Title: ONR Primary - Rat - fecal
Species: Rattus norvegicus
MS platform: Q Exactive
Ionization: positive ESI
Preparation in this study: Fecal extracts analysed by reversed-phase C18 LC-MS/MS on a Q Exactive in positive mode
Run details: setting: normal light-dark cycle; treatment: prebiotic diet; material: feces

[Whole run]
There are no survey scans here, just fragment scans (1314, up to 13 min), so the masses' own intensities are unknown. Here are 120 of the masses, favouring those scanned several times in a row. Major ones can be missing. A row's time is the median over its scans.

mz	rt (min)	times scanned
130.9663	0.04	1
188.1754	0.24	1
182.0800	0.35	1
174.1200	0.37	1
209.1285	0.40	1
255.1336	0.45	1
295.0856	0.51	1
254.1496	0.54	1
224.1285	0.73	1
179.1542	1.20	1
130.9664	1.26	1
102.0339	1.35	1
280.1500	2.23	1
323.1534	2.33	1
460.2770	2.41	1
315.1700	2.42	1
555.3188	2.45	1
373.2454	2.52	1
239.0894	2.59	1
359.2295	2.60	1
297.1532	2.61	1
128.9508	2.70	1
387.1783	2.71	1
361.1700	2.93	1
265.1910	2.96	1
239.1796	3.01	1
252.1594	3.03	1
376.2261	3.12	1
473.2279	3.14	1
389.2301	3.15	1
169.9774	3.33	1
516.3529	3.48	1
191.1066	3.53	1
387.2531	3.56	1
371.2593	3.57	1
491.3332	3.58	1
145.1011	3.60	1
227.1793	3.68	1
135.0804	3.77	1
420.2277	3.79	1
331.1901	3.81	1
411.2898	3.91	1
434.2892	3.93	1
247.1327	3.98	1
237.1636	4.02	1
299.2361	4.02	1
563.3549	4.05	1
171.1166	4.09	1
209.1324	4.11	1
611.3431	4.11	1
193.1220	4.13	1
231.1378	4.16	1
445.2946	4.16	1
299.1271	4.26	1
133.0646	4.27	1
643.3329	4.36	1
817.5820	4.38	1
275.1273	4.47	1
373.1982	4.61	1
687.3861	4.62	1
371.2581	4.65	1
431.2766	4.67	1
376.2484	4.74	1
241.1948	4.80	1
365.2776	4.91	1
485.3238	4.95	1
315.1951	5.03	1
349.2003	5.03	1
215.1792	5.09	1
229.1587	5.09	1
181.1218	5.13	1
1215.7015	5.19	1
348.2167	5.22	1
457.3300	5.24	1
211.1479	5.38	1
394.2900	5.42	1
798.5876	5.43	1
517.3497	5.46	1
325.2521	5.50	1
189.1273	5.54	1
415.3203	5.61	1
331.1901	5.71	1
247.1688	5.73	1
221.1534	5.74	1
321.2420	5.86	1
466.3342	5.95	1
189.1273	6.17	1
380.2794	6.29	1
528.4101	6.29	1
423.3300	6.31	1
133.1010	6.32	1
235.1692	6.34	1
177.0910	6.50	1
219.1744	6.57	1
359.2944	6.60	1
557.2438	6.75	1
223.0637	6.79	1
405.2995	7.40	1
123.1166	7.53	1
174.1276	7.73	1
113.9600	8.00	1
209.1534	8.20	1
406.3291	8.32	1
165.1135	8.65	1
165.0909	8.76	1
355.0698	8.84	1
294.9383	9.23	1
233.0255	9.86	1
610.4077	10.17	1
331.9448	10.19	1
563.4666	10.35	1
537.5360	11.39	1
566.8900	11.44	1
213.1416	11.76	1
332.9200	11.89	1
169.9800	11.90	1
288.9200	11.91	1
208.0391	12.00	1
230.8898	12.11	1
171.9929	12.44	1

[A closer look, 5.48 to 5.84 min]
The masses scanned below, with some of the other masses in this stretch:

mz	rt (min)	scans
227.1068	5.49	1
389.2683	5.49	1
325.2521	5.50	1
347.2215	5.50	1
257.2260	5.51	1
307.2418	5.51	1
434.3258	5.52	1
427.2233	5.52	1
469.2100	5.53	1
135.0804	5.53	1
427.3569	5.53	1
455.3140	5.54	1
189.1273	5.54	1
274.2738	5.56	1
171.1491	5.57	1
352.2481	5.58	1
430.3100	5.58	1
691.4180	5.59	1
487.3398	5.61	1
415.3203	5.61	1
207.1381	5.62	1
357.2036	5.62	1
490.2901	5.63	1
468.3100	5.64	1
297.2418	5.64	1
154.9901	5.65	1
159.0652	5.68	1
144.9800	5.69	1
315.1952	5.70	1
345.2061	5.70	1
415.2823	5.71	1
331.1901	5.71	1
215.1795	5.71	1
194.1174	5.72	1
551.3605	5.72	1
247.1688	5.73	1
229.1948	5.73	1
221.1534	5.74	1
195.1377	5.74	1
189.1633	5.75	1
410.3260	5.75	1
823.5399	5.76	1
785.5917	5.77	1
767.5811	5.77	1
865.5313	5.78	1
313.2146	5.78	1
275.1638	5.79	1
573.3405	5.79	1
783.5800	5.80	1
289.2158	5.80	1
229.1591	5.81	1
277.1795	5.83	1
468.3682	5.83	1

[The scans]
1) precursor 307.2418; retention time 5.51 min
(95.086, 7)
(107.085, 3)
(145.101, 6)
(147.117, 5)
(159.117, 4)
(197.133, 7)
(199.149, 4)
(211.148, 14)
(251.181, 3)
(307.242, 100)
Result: Ion formula C23H31+; adduct and structure open. Estimated probability 0.99.
Peak formulas, by exact mass: 95.086: C7H11+ | 107.085: C8H11+ | 145.101: C11H13+ (loss of C12H18) | 147.117: C11H15+ (loss of C12H16) | 159.117: C12H15+ (loss of C11H16) | 197.133: C15H17+ (loss of C8H14) | 199.149: C15H19+ (loss of C8H12) | 211.148: C16H19+ (loss of C7H12) | 307.242: C23H31+ precursor

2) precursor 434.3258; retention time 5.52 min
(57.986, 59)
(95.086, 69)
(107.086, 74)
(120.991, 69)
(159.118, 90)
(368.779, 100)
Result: Best ion formula, uncertain: C26H44NO4+. Estimated probability 0.77.
Peak formulas, by exact mass: 95.086: C7H11+ | 107.086: C8H11+ | 159.118: C12H15+
Chance of each structure for C26H40O4 [M+NH4]+: COC(=O)C1CCC2C(CC3C4CCC5C(C)(C)C(O)CCC56CC46CCC23C)O1 0.09 | CC1(C)C2CCC3C4(C)CCC(C5COC(=O)C5)C4(C)CCC34CC24CCC1(O)O 0.03 | something else 0.88

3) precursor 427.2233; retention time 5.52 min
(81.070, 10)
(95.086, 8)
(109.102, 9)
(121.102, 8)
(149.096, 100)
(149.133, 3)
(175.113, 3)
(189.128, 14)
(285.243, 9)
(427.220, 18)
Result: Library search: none. Ranked ion formulas (unconfirmed): C22H36O6P+ 0.38. Low-mass fragments fit 149.096 C10H13O+, 121.102 C9H13+, 109.102 C8H13+, 95.086 C7H11+, 81.070 C6H9+.

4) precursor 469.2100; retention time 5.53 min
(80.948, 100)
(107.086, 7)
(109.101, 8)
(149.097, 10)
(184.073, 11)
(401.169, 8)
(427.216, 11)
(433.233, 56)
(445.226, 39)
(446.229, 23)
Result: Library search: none. No confident formula. Losses from the precursor: HCl to 433.233. Low-mass fragments fit 149.097 C10H13O+, 109.101 C8H13+, 107.086 C8H11+.

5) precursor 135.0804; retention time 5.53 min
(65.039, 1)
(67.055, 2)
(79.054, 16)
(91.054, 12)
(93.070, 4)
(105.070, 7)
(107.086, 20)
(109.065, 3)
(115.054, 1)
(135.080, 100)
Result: Ion formula C9H11O+; adduct and structure open. Estimated probability 1.00.
Peak formulas, by exact mass: 65.039: C5H5+ (loss of C4H6O) | 67.055: C5H7+ (loss of C4H4O) | 79.054: C6H7+ (loss of C3H4O) | 91.054: C7H7+ (loss of C2H4O) | 93.070: C7H9+ (loss of C2H2O) | 105.070: C8H9+ (loss of CH2O) | 107.086: C8H11+ (loss of CO) | 109.065: C7H9O+ (loss of C2H2) | 135.080: C9H11O+ precursor

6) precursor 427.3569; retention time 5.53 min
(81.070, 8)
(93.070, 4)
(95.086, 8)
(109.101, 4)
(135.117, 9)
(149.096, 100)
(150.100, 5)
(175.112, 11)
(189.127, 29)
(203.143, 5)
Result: Ion formula C29H47O2+; adduct and structure open. Estimated probability 1.00. Likely class: Prenol lipids.
Peak formulas, by exact mass: 81.070: C6H9+ | 95.086: C7H11+ | 109.101: C8H13+ | 135.117: C10H15+ | 149.096: C10H13O+ | 175.112: C12H15O+ | 189.127: C13H17O+ | 203.143: C14H19O+

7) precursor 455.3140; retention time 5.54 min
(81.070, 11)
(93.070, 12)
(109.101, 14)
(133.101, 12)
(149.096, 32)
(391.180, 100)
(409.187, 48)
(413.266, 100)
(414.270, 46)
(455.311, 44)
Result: Best ion formula, uncertain: C27H44NaO4+. This scan alone may not settle the call.

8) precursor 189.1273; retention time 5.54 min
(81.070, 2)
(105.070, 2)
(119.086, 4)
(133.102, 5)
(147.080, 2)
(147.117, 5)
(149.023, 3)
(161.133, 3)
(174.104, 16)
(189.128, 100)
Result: Ion formula C13H17O+; adduct and structure open. Possibly formed in the source. Estimated probability 1.00.
Peak formulas, by exact mass: 81.070: C6H9+ (loss of C7H8O) | 105.070: C8H9+ (loss of C5H8O) | 119.086: C9H11+ (loss of C4H6O) | 133.102: C10H13+ (loss of C3H4O) | 147.080: C10H11O+ (loss of C3H6) | 147.117: C11H15+ (loss of C2H2O) | 161.133: C12H17+ (loss of CO) | 174.104: C12H14O+• | 189.128: C13H17O+ precursor

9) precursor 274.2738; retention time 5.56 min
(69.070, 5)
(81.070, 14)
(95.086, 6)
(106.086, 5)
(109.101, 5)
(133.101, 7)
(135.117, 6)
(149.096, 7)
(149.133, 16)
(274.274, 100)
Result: Best ion formula, uncertain: C16H36NO2+. Estimated probability 0.77.
Peak formulas, by exact mass: 69.070: C5H9+ | 81.070: C6H9+ | 95.086: C7H11+ | 106.086: C4H12NO2+ (loss of C12H24) | 109.101: C8H13+ | 135.117: C10H15+ | 149.133: C11H17+ | 274.274: C16H36NO2+ precursor
Chance of each structure for C16H32O2 [M+NH4]+: Palmitic acid, CCCCCCCCCCCCCCCC(=O)O 0.23 | something else 0.77

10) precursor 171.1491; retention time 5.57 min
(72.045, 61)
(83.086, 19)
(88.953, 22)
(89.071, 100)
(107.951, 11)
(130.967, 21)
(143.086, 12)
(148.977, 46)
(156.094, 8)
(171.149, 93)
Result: Ion formula C9H19N2O+; adduct and structure open. Estimated probability 0.96.
Peak formulas, by exact mass: 72.045: C3H6NO+ (loss of C6H13N) | 83.086: C6H11+ (loss of C3H8N2O) | 89.071: C3H9N2O+ (loss of C6H10) | 171.149: C9H19N2O+ precursor
Chance of each structure for C9H18N2O [M+H]+: 3-Cyclohexyl-1,1-dimethylurea, CN(C)C(=O)NC1CCCCC1 0.37 | something else 0.63

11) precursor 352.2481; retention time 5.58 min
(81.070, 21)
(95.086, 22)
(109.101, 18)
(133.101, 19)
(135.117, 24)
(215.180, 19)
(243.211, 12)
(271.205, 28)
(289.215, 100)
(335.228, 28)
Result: Likely formula C20H30O4 ([M+NH4]+, ion C20H34NO4+). Estimated probability 0.96.
Peak formulas, by exact mass: 81.070: C6H9+ | 95.086: C7H11+ | 109.101: C8H13+ | 133.101: C10H13+ | 135.117: C10H15+ | 215.180: C16H23+ (loss of C4H11NO4) | 243.211: C18H27+ (loss of C2H7NO4) | 271.205: C19H27O+ | 289.215: C19H29O2+ (loss of CH5NO2)

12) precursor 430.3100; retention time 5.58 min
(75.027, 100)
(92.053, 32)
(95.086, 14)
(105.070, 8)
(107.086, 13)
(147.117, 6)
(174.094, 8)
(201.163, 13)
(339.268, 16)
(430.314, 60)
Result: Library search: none. No confident formula. Low-mass fragments fit 147.117 C11H15+, 107.086 C8H11+, 105.070 C8H9+, 95.086 C7H11+.

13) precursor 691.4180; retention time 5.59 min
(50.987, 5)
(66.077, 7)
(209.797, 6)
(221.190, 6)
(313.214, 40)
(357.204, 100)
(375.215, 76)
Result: Comes out with scan 11, and together they fit one molecule, C20H30O4, as [M+NH4]+ there and [2M+Na]+ here. That would make the ion C40H60NaO8+.
Peak formulas, by exact mass: 221.190: C15H25O+ | 313.214: C19H30NaO2+ | 357.204: C20H30NaO4+ | 375.215: C20H32NaO5+

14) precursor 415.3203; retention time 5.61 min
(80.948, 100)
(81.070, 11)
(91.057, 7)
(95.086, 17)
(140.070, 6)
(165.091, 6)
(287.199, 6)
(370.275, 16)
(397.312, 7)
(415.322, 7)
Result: Best ion formula, uncertain: C27H43O3+. Much of the strong signal is not assigned to this ion.

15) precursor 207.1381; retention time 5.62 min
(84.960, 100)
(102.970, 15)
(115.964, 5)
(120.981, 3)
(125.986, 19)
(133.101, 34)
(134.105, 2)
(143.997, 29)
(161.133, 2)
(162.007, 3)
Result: Ion formula C13H19O2+; adduct and structure open. This scan alone may not settle the call. Much of the strong signal is not assigned to this ion.

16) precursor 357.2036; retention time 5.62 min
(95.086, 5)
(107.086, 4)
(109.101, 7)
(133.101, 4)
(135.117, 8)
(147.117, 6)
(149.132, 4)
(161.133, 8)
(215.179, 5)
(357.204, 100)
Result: Appears at about the same time as scan 11, and the two masses fit one molecule, C20H30O4, as [M+NH4]+ there and [M+Na]+ here. The ion is then C20H30NaO4+.
Peak formulas, by exact mass: 95.086: C7H11+ | 107.086: C8H11+ | 109.101: C8H13+ | 133.101: C10H13+ | 135.117: C10H15+ | 147.117: C11H15+ | 149.132: C11H17+ | 161.133: C12H17+ (loss of C8H13NaO4) | 215.179: C16H23+ (loss of C4H7NaO4) | 357.204: C20H30NaO4+ precursor

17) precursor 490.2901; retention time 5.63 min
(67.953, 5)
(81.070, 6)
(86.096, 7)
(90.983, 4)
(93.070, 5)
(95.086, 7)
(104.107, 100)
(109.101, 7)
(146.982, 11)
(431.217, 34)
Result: Lipid LPC 14:0 (C22H46NO7P, [M+Na]+); chains and positions are not fixed. Estimated probability 0.97.
Peak formulas, by exact mass: 81.070: C6H9+ | 86.096: C5H12N+ | 93.070: C7H9+ | 95.086: C7H11+ | 104.107: C5H14NO+ | 109.101: C8H13+ | 146.982: C2H5NaO4P+ | 431.217: C19H37NaO7P+ (loss of C3H9N)

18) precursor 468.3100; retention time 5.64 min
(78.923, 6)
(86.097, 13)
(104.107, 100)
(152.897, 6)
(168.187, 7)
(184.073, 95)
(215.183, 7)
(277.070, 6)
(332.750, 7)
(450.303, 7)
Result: Comes out with scan 17, and the two masses fit one molecule, C22H46NO7P, as [M+Na]+ there and [M+H]+ here. [M+H]+ of LPC 14:0, C22H46NO7P (rule-based lipid annotation).
Peak formulas, by exact mass: 86.097: C5H12N+ | 104.107: C5H14NO+ | 184.073: C5H15NO4P+

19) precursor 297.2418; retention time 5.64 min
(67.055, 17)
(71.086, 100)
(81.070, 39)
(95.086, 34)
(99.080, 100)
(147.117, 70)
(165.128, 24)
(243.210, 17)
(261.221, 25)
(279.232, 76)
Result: Ion formula C18H33O3+; adduct and structure open. Estimated probability 1.00.
Peak formulas, by exact mass: 67.055: C5H7+ | 71.086: C5H11+ | 81.070: C6H9+ | 95.086: C7H11+ | 99.080: C6H11O+ (loss of C12H22O2) | 147.117: C11H15+ | 165.128: C11H17O+ (loss of C7H16O2) | 243.210: C18H27+ (loss of 3 H2O) | 261.221: C18H29O+ (loss of 2 H2O) | 279.232: C18H31O2+ (loss of H2O)

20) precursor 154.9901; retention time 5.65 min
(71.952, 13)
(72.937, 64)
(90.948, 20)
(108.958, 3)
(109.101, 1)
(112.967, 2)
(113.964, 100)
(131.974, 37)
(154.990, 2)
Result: Likely inorganic or metal-containing ion. Estimated probability 0.80.

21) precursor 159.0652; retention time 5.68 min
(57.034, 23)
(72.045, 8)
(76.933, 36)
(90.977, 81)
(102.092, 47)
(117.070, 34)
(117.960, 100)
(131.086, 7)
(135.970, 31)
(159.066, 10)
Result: Best ion formula, uncertain: C7H11O4+.

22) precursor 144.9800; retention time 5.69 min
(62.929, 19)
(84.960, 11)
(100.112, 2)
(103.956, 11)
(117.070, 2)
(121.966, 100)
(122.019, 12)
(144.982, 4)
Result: Likely inorganic or metal-containing ion. Estimated probability 0.80.

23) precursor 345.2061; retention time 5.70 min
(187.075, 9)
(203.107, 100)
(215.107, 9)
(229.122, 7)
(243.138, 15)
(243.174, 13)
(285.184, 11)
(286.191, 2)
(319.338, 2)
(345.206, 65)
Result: Likely formula C21H28O4 ([M+H]+, ion C21H29O4+). Estimated probability 0.99. Likely class: Prenol lipids.
Peak formulas, by exact mass: 187.075: C12H11O2+ (loss of C9H18O2) | 203.107: C13H15O2+ (loss of C8H14O2) | 215.107: C14H15O2+ (loss of C7H14O2) | 229.122: C15H17O2+ (loss of C6H12O2) | 243.138: C16H19O2+ (loss of C5H10O2) | 243.174: C17H23O+ (loss of C4H6O3) | 285.184: C19H25O2+ (loss of C2H4O2) | 345.206: C21H29O4+ precursor
Chance of each structure for C21H28O4 [M+H]+: COC(=O)C1(C)CCCC2(C)c3cc(O)c(C(C)C)cc3C(=O)CC12 0.13 | COC(=O)C1(C)CCCC2(C)c3cc(OC)c(C(C)=O)cc3CCC12 0.10 | COC(=O)C1(C)CCCC2(C)c3ccc(C(C)C)cc3OC(=O)CC12 0.05 | something else 0.72

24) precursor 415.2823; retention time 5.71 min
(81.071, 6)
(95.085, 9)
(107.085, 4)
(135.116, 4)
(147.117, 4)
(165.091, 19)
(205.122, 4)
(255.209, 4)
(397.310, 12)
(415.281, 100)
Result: Best ion formula, uncertain: C24H40NaO4+. Estimated probability 0.89.
Peak formulas, by exact mass: 81.071: C6H9+ | 95.085: C7H11+ | 107.085: C8H11+ | 135.116: C10H15+ | 147.117: C11H15+ | 165.091: C10H13O2+ | 205.122: C13H17O2+ | 415.281: C24H40NaO4+ precursor
Chance of each structure for C24H40O4 [M+Na]+: Isodeoxycholic acid, CC(CCC(=O)O)C1CCC2C3C(O)CC4CCCCC4(C)C3CC(O)C12C 0.07 | CC(CCC(=O)O)C1CCC2C3CCC4CC(O)CCC4(C)C3C(O)CC12C 0.06 | CC(CCC(=O)O)C1CCC2C3CCC4(O)CC(O)CCC4(C)C3CCC12C 0.06 | CC(CCC(=O)O)C1CC(O)C2C3CCC4CC(O)CCC4(C)C3CCC12C 0.04 | 1beta,3alpha-Dihydroxy-5beta-cholan-24-oic Acid, CC(CCC(=O)O)C1CCC2C3CCC4CC(O)CC(O)C4(C)C3CCC12C 0.04 | something else 0.73

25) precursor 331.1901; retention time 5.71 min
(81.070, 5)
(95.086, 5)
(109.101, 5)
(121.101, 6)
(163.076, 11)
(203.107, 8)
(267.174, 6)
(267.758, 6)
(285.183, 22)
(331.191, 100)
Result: Ion formula C20H27O4+; adduct and structure open. Estimated probability 0.97.
Peak formulas, by exact mass: 81.070: C6H9+ | 95.086: C7H11+ | 109.101: C8H13+ | 121.101: C9H13+ | 163.076: C10H11O2+ (loss of C10H16O2) | 203.107: C13H15O2+ (loss of C7H12O2) | 267.174: C19H23O+ (loss of CH2O2 + H2O) | 331.191: C20H27O4+ precursor

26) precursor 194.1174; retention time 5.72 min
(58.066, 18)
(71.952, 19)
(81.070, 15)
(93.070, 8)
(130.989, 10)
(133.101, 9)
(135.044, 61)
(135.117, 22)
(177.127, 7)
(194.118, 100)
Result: Ion formula C11H16NO2+; adduct and structure open. Estimated probability 1.00.
Peak formulas, by exact mass: 58.066: C3H8N+ (loss of C8H8O2) | 81.070: C6H9+ (loss of C5H7NO2) | 93.070: C7H9+ (loss of C4H7NO2) | 133.101: C10H13+ (loss of CH3NO2) | 135.044: C8H7O2+ (loss of C3H9N) | 135.117: C10H15+ (loss of CHNO2) | 194.118: C11H16NO2+ precursor

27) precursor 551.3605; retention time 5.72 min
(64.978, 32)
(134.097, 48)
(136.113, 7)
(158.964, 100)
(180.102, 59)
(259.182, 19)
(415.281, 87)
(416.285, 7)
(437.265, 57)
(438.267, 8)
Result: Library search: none. No confident formula. Low-mass fragments fit 136.113 C9H14N+, 134.097 C9H12N+.

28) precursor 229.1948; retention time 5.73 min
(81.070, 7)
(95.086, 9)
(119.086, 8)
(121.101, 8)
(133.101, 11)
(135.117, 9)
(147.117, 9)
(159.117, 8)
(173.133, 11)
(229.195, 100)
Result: Ion formula C17H25+; adduct and structure open. Estimated probability 0.99.
Peak formulas, by exact mass: 81.070: C6H9+ (loss of C11H16) | 95.086: C7H11+ (loss of C10H14) | 119.086: C9H11+ (loss of C8H14) | 121.101: C9H13+ (loss of C8H12) | 133.101: C10H13+ (loss of C7H12) | 135.117: C10H15+ (loss of C7H10) | 147.117: C11H15+ (loss of C6H10) | 159.117: C12H15+ (loss of C5H10) | 173.133: C13H17+ (loss of C4H8) | 229.195: C17H25+ precursor

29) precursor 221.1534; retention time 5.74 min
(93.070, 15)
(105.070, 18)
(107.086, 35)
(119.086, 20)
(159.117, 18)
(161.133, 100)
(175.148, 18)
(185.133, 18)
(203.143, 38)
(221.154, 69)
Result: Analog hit: Walleminone | C=C1CC(O)C(O)C(C)C(=O)CC2C1CC2(C)C | [M+H-H2O]+ | delta -14.0157 | -CH2. 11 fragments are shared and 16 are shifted. That gives C14H21O2+. Treat the relationship as a lead only.
Peak formulas, by exact mass: 93.070: C7H9+ (loss of C7H12O2) | 105.070: C8H9+ (loss of C6H12O2) | 107.086: C8H11+ (loss of C6H10O2) | 119.086: C9H11+ (loss of C5H10O2) | 159.117: C12H15+ (loss of C2H6O2) | 161.133: C12H17+ (loss of C2H4O2) | 175.148: C13H19+ (loss of CH2O2) | 185.133: C14H17+ (loss of 2 H2O) | 203.143: C14H19O+ (loss of H2O) | 221.154: C14H21O2+ precursor

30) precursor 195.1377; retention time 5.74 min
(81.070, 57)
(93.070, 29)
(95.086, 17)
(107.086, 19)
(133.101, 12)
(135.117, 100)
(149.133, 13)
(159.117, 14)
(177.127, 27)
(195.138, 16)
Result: Ion formula C12H19O2+; adduct and structure open. Estimated probability 1.00. Likely class: Lactones.
Peak formulas, by exact mass: 81.070: C6H9+ (loss of C6H10O2) | 93.070: C7H9+ (loss of C5H10O2) | 95.086: C7H11+ (loss of C5H8O2) | 107.086: C8H11+ (loss of C4H8O2) | 133.101: C10H13+ (loss of C2H6O2) | 135.117: C10H15+ (loss of C2H4O2) | 149.133: C11H17+ (loss of CH2O2) | 159.117: C12H15+ (loss of 2 H2O) | 177.127: C12H17O+ (loss of H2O) | 195.138: C12H19O2+ precursor

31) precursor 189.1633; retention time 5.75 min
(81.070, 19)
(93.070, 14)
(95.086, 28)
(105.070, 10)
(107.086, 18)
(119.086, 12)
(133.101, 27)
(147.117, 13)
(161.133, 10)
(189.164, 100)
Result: Ion formula C14H21+; adduct and structure open. Estimated probability 1.00.
Peak formulas, by exact mass: 81.070: C6H9+ (loss of C8H12) | 93.070: C7H9+ (loss of C7H12) | 95.086: C7H11+ (loss of C7H10) | 105.070: C8H9+ (loss of C6H12) | 107.086: C8H11+ (loss of C6H10) | 119.086: C9H11+ (loss of C5H10) | 133.101: C10H13+ (loss of C4H8) | 147.117: C11H15+ (loss of C3H6) | 161.133: C12H17+ (loss of C2H4) | 189.164: C14H21+ precursor

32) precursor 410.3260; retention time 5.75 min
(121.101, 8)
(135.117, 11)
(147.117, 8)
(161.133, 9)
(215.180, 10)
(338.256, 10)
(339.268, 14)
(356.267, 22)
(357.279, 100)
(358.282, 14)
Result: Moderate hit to Deoxycholic acid, CC(CCC(=O)O)C1CCC2C3CCC4CC(O)CCC4(C)C3CC(O)C12C; C24H40O4 as [M+NH4]+. The formula is firmer than the structure. The spectrum does not separate it from ChenoDeoxyCholic acid (CC(CCC(=O)O)C1CCC2C3C(O)CC4CC(O)CCC4(C)C3CCC12C). Compound class: Steroids and steroid derivatives.
Peak formulas, by exact mass: 121.101: C9H13+ | 135.117: C10H15+ | 147.117: C11H15+ | 161.133: C12H17+ | 215.180: C16H23+ | 339.268: C24H35O+ | 357.279: C24H37O2+ (loss of 2 H2O + NH3)

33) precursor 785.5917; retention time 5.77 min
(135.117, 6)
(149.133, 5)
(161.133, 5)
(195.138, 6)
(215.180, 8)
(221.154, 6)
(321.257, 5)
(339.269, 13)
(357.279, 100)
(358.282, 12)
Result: Appears at about the same time as scan 32, and together they fit one molecule, C24H40O4, as [M+NH4]+ there and [2M+H]+ here. That would make the ion C48H81O8+.
Peak formulas, by exact mass: 135.117: C10H15+ | 149.133: C11H17+ | 161.133: C12H17+ | 195.138: C12H19O2+ | 215.180: C16H23+ | 221.154: C14H21O2+ | 321.257: C24H33+ | 339.269: C24H35O+ | 357.279: C24H37O2+

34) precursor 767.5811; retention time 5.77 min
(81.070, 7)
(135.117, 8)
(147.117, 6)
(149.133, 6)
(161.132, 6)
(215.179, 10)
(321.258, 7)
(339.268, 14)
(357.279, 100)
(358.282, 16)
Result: [M+H]+ of C48H78O7; a weak lead is CC(CCC(=O)OC1CCC2(C)C(CCC3C2CC(O)C2(C)C(C(C)CCC(=O)O)CCC32)C1)C1CCC2C3CCC4CC(O)CCC4(C)C3CC(O)C12C or something close to it. Estimated probability 0.51. Likely class: Steroids and steroid derivatives.
Peak formulas, by exact mass: 81.070: C6H9+ | 135.117: C10H15+ | 147.117: C11H15+ | 149.133: C11H17+ | 161.132: C12H17+ | 215.179: C16H23+ | 321.258: C24H33+ | 339.268: C24H35O+ | 357.279: C24H37O2+

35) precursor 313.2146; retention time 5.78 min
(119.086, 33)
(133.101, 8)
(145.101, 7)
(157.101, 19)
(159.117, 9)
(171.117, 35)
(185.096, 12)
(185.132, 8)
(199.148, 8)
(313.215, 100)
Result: Best ion formula, uncertain: C21H29O2+. Estimated probability 0.81.
Peak formulas, by exact mass: 119.086: C9H11+ (loss of C12H18O2) | 133.101: C10H13+ (loss of C11H16O2) | 145.101: C11H13+ (loss of C10H16O2) | 157.101: C12H13+ (loss of C9H16O2) | 159.117: C12H15+ (loss of C9H14O2) | 171.117: C13H15+ (loss of C8H14O2) | 185.096: C13H13O+ (loss of C8H16O) | 185.132: C14H17+ (loss of C7H12O2) | 199.148: C15H19+ (loss of C6H10O2) | 313.215: C21H29O2+ precursor

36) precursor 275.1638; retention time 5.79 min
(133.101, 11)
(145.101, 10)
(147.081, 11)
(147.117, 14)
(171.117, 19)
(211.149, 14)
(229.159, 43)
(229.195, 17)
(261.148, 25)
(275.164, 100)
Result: [M+H]+ of C17H22O3; a weak lead is CC12CCCC3(OC1=O)C2CC=C1CC(=O)CCC13C or something close to it. Estimated probability 0.50.
Peak formulas, by exact mass: 133.101: C10H13+ (loss of C7H10O3) | 145.101: C11H13+ (loss of C6H10O3) | 147.081: C10H11O+ (loss of C7H12O2) | 147.117: C11H15+ (loss of C6H8O3) | 171.117: C13H15+ (loss of C4H8O3) | 211.149: C16H19+ (loss of CH2O2 + H2O) | 229.159: C16H21O+ (loss of CH2O2) | 261.148: C16H21O3+ (loss of CH2) | 275.164: C17H23O3+ precursor
Chance of each structure for C17H22O3 [M+H]+: CC12CCCC3(OC1=O)C2CC=C1CC(=O)CCC13C 0.10 | CC1(C(=O)O)CCCC2(C)C3=CC(=O)CCC3=CCC12 0.07 | CC12CCC(=O)C=C1CCC1C2=CCCC1(C)C(=O)O 0.06 | CC1C(=O)CCC2(C)C1=CCC1(C(=O)O)CCCC=C21 0.05 | something else 0.72

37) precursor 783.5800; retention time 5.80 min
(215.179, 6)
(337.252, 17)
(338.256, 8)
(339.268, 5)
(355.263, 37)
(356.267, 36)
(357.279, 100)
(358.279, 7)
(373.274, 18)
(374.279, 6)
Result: Best ion formula, uncertain: C48H79O8+. Estimated probability 0.74.
Peak formulas, by exact mass: 215.179: C16H23+ | 337.252: C24H33O+ | 339.268: C24H35O+ | 355.263: C24H35O2+ | 357.279: C24H37O2+ | 373.274: C24H37O3+

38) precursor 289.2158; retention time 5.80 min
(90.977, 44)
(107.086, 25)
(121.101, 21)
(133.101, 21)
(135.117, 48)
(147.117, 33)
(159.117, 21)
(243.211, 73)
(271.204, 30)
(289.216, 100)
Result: Ion formula C19H29O2+; adduct and structure open. Estimated probability 1.00.
Peak formulas, by exact mass: 107.086: C8H11+ (loss of C11H18O2) | 121.101: C9H13+ (loss of C10H16O2) | 133.101: C10H13+ (loss of C9H16O2) | 135.117: C10H15+ (loss of C9H14O2) | 147.117: C11H15+ (loss of C8H14O2) | 159.117: C12H15+ (loss of C7H14O2) | 243.211: C18H27+ (loss of CH2O2) | 289.216: C19H29O2+ precursor

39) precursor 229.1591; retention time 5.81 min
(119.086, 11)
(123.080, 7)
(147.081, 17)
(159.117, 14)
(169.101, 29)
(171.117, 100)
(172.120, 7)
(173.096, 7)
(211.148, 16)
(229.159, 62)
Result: Ion formula C16H21O+; adduct and structure open. Possibly formed in the source. Estimated probability 1.00.
Peak formulas, by exact mass: 119.086: C9H11+ (loss of C7H10O) | 123.080: C8H11O+ (loss of C8H10) | 147.081: C10H11O+ (loss of C6H10) | 159.117: C12H15+ (loss of C4H6O) | 169.101: C13H13+ (loss of C3H8O) | 171.117: C13H15+ (loss of C3H6O) | 173.096: C12H13O+ (loss of C4H8) | 211.148: C16H19+ (loss of H2O) | 229.159: C16H21O+ precursor

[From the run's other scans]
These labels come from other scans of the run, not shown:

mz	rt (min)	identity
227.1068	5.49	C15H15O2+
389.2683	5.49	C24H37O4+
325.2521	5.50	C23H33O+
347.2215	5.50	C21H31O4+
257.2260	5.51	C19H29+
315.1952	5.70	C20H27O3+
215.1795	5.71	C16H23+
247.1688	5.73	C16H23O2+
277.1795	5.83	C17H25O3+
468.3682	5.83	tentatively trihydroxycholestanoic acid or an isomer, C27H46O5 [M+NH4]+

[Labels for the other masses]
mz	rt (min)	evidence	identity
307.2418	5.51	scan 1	C23H31+
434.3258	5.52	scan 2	tentatively C26H44NO4+
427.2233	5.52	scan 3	unknown
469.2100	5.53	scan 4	unknown
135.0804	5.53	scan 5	C9H11O+
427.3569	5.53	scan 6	C29H47O2+
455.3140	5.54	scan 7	tentatively C27H44NaO4+
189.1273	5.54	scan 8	C13H17O+
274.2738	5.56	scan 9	tentatively C16H36NO2+
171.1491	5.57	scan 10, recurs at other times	C9H19N2O+ (perhaps background, or a peak's tail)
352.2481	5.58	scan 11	probably C20H30O4 [M+NH4]+
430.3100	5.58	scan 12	unknown
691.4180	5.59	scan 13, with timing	probably [2M+Na]+ of the molecule that gives 352.2481 (C20H30O4)
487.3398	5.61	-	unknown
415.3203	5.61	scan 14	tentatively C27H43O3+ (the spectrum may be mixed)
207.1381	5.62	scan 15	probably C13H19O2+ (the spectrum may be mixed)
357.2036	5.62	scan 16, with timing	probably [M+Na]+ of the molecule that gives 352.2481 (C20H30O4)
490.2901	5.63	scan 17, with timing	probably [M+Na]+ of the molecule that gives 468.3100 (LPC 14:0)
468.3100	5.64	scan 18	LPC 14:0, C22H46NO7P [M+H]+
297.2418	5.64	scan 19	C18H33O3+
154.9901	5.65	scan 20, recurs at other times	probably an inorganic or metal-containing ion (perhaps background, or a peak's tail)
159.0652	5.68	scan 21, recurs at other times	tentatively C7H11O4+ (perhaps background, or a peak's tail)
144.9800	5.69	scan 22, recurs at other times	probably an inorganic or metal-containing ion (perhaps background, or a peak's tail)
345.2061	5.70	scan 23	probably C21H28O4 [M+H]+
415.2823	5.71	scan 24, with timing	probably [M+Na]+ of the molecule that gives 410.3260 (tentatively Deoxycholic acid or an isomer)
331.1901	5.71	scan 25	C20H27O4+
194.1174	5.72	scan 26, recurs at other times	C11H16NO2+ (perhaps background, or a peak's tail)
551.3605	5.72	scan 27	unknown
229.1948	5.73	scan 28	C17H25+
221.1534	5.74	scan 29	C14H21O2+
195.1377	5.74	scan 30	C12H19O2+
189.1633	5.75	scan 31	C14H21+
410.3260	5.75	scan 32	tentatively Deoxycholic acid or an isomer, C24H40O4 [M+NH4]+
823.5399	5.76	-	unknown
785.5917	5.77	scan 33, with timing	probably [2M+H]+ of the molecule that gives 410.3260 (tentatively Deoxycholic acid or an isomer)
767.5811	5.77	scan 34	tentatively CC(CCC(=O)OC1CCC2(C)C(CCC3C2CC(O)C2(C)C(C(C)CCC(=O)O)CCC32)C1)C1CCC2C3CCC4CC(O)CCC4(C)C3CC(O)C12C or an isomer, C48H78O7 [M+H]+
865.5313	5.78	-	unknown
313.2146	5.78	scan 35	tentatively C21H29O2+
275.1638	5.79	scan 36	tentatively CC12CCCC3(OC1=O)C2CC=C1CC(=O)CCC13C or an isomer, C17H22O3 [M+H]+
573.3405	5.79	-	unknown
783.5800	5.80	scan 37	tentatively C48H79O8+
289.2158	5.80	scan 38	C19H29O2+
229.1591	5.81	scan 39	C16H21O+

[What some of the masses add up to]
- At 5.58 min, 3 masses probably come from one molecule, C20H30O4: 352.2481 [M+NH4]+, 357.2036 [M+Na]+ and 691.4180 [2M+Na]+.
- At 5.64 min, 2 masses probably come from one molecule, LPC 14:0 (C22H46NO7P): 468.3100 [M+H]+ and 490.2901 [M+Na]+.
- At 5.75 min, 3 masses probably come from one molecule, tentatively Deoxycholic acid or an isomer (C24H40O4): 410.3260 [M+NH4]+, 415.2823 [M+Na]+ and 785.5917 [2M+H]+.